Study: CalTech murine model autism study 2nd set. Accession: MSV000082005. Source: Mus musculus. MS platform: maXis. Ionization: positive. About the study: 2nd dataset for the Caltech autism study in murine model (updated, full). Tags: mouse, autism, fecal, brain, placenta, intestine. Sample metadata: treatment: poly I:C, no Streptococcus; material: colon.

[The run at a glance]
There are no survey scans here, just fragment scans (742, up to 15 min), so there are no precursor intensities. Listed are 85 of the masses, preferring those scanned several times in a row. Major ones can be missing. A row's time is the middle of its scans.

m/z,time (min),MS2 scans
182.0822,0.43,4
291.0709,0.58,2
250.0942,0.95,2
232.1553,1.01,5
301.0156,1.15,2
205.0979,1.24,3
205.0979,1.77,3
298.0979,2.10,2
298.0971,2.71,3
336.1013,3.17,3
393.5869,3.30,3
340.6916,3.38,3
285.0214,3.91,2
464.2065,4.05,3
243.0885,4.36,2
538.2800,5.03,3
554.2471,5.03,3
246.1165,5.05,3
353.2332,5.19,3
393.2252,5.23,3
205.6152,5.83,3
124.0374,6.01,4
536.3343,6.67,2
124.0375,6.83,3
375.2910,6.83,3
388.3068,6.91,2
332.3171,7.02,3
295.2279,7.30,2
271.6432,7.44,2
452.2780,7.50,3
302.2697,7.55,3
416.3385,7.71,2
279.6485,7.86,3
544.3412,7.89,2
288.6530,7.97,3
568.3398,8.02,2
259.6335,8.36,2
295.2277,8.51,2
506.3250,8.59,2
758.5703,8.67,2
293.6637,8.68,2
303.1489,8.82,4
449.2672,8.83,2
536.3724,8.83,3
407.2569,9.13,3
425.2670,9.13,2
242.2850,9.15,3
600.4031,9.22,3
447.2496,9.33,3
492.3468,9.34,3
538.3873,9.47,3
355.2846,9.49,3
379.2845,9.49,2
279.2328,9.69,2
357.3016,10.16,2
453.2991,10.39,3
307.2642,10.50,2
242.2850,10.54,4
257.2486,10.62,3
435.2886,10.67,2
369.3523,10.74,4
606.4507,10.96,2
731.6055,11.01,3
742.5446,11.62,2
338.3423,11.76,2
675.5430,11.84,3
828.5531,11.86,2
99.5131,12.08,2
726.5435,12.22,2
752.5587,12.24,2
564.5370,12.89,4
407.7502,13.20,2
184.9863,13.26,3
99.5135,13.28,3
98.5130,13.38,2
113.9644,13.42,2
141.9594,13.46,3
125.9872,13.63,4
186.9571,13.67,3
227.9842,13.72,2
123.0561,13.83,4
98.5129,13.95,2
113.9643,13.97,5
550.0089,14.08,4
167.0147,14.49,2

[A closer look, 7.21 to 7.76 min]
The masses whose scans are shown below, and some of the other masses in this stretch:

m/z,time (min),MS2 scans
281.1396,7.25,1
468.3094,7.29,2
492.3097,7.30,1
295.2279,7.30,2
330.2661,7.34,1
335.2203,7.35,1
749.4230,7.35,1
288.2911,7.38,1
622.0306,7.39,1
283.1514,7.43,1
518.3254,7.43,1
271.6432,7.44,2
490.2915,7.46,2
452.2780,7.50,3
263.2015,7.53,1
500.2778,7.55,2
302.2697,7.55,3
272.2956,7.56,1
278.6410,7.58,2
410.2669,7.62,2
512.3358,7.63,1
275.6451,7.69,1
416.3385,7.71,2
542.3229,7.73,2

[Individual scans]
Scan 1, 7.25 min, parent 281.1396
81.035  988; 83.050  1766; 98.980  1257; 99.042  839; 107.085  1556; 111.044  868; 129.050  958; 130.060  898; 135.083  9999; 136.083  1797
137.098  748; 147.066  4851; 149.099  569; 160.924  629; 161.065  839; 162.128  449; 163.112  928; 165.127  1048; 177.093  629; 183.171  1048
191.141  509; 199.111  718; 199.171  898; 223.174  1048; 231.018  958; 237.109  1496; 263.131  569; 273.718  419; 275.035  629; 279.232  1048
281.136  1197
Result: The ion is C15H21O5+. This scan alone may not settle the call. Much of the strong signal is not assigned to this ion.

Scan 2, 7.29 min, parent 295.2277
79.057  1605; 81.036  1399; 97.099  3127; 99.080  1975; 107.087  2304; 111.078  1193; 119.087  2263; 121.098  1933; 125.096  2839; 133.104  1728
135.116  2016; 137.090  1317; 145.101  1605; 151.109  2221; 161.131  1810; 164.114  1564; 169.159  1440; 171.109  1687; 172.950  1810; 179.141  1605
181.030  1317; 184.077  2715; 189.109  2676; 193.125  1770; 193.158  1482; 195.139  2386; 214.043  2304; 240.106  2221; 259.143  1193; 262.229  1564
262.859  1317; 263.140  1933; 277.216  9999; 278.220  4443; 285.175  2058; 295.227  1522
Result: The ion is C18H31O3+. Much of the strong signal is not assigned to this ion.

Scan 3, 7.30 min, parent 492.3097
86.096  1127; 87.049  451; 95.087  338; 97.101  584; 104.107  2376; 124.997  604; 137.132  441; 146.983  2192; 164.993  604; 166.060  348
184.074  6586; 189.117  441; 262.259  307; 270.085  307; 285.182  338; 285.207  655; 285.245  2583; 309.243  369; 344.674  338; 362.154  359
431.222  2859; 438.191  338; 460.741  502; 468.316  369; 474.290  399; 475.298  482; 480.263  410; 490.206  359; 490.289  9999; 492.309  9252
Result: The ion is C24H47NO7P+.

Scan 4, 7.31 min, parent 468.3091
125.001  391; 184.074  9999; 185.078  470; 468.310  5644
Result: The ion is C22H47NO7P+. Class: Glycerophospholipids.
Fragment ions:
- 184.074 C5H15NO4P+
- 468.310 C22H47NO7P+ precursor

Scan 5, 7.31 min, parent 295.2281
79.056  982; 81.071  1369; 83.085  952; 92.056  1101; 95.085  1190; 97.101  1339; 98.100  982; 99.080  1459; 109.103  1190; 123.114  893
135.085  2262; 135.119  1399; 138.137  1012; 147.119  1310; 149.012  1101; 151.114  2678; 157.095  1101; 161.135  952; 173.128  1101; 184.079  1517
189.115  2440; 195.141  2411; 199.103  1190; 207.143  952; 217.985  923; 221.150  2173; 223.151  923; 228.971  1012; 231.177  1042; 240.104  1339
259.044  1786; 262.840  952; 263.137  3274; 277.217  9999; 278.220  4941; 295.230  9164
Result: The ion is C18H31O3+. Much of the strong signal is not assigned to this ion.

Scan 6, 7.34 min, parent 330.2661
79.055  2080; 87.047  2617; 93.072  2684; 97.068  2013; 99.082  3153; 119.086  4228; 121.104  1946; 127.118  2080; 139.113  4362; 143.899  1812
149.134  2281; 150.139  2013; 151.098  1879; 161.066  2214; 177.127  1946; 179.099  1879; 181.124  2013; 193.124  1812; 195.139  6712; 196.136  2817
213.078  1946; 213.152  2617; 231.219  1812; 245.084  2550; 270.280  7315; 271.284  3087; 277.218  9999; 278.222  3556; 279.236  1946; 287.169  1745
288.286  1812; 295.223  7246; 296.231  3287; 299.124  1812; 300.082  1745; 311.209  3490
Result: Ion formula probably C18H36NO4+. This scan alone may not settle the call.

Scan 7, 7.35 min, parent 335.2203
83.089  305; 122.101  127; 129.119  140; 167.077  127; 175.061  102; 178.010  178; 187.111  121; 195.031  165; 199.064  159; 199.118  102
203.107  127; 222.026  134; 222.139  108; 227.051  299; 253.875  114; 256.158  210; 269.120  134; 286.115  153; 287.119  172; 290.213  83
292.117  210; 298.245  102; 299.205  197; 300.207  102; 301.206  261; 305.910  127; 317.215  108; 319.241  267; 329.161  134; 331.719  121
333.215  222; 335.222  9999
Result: Ion formula probably C18H32NaO4+. This scan alone may not settle the call.

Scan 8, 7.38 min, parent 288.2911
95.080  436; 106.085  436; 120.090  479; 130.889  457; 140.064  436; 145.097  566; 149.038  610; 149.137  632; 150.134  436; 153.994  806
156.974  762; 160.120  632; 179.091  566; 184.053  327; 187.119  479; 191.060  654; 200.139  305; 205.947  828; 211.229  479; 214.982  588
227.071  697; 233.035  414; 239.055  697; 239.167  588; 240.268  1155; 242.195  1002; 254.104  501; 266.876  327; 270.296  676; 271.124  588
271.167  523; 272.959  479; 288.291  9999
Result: Ion formula probably C17H38NO2+.

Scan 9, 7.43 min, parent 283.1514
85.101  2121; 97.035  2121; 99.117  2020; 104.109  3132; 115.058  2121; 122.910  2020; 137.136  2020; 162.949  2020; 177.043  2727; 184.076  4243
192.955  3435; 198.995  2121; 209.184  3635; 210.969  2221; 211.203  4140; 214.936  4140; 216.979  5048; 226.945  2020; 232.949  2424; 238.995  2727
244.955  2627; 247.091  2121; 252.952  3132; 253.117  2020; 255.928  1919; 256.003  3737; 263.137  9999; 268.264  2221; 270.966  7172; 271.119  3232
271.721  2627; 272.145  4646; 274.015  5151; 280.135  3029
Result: By mass alone: 99.117 C7H15+, 85.101 C6H13+.

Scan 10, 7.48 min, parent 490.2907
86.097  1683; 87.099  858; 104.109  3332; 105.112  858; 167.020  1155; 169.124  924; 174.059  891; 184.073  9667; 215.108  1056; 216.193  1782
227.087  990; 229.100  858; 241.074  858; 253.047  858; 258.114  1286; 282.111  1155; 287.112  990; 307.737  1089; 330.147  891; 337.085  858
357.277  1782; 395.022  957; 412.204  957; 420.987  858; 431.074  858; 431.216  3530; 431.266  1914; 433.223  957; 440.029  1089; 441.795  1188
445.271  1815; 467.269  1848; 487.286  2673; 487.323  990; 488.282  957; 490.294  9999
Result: Ion formula probably C22H46NNaO7P+. Class: Glycerophospholipids.
Fragment ions:
- 86.097 C5H12N+
- 169.124 C10H17O2+
- 215.108 C14H15O2+
- 282.111 C10H21NO6P+
- 330.147 C13H26NNaO5P+
- 431.216 C19H37NaO7P+ (loss of C3H9N)
- 445.271 C21H43NaO6P+ (loss of CH3NO)
- 490.294 C22H46NNaO7P+ precursor

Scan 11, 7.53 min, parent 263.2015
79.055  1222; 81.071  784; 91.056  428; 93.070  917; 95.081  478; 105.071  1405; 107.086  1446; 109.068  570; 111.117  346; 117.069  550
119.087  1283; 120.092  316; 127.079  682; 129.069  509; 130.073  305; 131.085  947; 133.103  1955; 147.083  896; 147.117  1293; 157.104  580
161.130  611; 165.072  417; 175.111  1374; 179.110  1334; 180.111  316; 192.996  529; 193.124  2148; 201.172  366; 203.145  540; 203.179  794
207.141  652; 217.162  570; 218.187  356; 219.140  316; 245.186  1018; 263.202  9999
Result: The ion is C17H27O2+.

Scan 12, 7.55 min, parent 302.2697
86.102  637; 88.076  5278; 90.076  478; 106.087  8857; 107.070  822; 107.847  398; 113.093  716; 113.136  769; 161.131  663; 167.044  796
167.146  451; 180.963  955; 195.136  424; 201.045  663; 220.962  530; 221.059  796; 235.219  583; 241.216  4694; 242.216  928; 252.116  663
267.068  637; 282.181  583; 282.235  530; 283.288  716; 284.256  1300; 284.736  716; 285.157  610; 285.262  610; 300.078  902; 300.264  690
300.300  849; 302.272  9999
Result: [M+H]+ of C17H35NO3; a weak lead is N,N-bis(2-hydroxyethyl)tridecanamide, CCCCCCCCCCCCC(=O)N(CCO)CCO or something close to it.
Fragment ions:
- 88.076 C4H10NO+
- 106.087 C4H12NO2+
- 107.070 C4H11O3+
- 241.216 C15H29O2+ (loss of C2H7NO)
- 302.272 C17H36NO3+ precursor

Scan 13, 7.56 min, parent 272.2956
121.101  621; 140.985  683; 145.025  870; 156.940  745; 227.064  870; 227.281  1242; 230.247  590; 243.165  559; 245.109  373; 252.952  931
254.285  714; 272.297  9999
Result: Ion formula probably C17H38NO+.

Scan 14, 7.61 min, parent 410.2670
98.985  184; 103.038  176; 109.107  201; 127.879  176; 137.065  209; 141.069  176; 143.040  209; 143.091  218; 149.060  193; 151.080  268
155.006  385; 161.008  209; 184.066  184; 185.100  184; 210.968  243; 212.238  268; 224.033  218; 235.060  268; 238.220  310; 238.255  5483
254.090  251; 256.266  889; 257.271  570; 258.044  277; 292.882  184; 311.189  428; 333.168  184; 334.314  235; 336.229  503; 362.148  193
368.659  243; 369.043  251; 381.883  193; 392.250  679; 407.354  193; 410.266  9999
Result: Likely the lipid LPE O-14:1 (C19H40NO6P, [M+H]+).
Fragment ions:
- 212.238 C14H30N+
- 238.255 C16H32N+
- 256.266 C16H34NO+
- 336.229 C16H35NO4P+ (loss of C3H6O2)
- 410.266 C19H41NO6P+ precursor

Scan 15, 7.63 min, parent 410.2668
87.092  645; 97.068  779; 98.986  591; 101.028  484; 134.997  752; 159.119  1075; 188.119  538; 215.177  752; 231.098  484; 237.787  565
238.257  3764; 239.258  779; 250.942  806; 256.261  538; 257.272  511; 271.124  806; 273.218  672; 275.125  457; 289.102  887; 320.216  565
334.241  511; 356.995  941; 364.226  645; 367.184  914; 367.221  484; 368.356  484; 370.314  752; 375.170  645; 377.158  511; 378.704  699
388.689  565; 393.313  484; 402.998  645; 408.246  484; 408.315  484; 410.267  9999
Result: Ion formula probably C19H41NO6P+. This scan alone may not settle the call.

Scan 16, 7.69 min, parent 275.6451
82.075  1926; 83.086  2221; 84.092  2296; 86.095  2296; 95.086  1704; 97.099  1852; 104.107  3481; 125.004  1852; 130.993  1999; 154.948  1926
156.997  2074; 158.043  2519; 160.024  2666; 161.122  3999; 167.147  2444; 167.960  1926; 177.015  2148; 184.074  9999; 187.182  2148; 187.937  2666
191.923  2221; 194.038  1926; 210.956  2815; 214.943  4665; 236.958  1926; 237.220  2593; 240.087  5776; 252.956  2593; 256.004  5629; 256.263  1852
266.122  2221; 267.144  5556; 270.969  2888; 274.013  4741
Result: Unassigned.

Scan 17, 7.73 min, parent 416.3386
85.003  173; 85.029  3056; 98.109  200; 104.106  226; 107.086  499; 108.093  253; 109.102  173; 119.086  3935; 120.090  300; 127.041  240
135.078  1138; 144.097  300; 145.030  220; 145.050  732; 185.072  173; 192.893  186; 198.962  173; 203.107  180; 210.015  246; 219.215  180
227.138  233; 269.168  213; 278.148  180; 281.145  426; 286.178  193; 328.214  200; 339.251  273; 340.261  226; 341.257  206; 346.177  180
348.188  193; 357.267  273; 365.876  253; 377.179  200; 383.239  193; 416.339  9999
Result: Ion formula probably C23H46NO5+. This scan alone may not settle the call.
Fragment ions:
- 85.029 C4H5O2+
- 107.086 C8H11+
- 109.102 C8H13+
- 119.086 C9H11+
- 145.050 C6H9O4+
- 203.107 C13H15O2+
- 357.267 C20H37O5+ (loss of C3H9N)
- 416.339 C23H46NO5+ precursor

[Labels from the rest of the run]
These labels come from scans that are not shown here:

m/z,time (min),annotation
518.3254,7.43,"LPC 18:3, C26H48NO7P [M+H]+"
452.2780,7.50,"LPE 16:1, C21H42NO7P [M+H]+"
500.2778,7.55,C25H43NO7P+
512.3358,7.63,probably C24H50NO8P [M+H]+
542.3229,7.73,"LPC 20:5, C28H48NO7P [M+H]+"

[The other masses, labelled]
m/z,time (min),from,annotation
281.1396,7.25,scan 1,probably C15H21O5+ (the spectrum may be mixed)
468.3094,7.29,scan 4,C22H47NO7P+
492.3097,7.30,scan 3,probably C24H47NO7P+
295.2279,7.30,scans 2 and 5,probably C18H31O3+ (the spectrum may be mixed)
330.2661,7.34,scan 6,tentatively C18H36NO4+
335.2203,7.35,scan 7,tentatively C18H32NaO4+
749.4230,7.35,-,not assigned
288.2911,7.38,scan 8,tentatively C17H38NO2+
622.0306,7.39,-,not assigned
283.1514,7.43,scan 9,not assigned
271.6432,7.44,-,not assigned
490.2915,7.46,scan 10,tentatively C22H46NNaO7P+
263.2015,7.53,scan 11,probably C17H27O2+
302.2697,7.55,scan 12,"tentatively N,N-bis(2-hydroxyethyl)tridecanamide or an isomer, C17H35NO3 [M+H]+, usually a lab contaminant"
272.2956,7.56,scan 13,tentatively C17H38NO+
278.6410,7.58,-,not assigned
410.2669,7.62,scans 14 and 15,"likely LPE O-14:1, C19H40NO6P [M+H]+"
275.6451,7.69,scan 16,not assigned
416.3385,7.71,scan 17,tentatively C23H46NO5+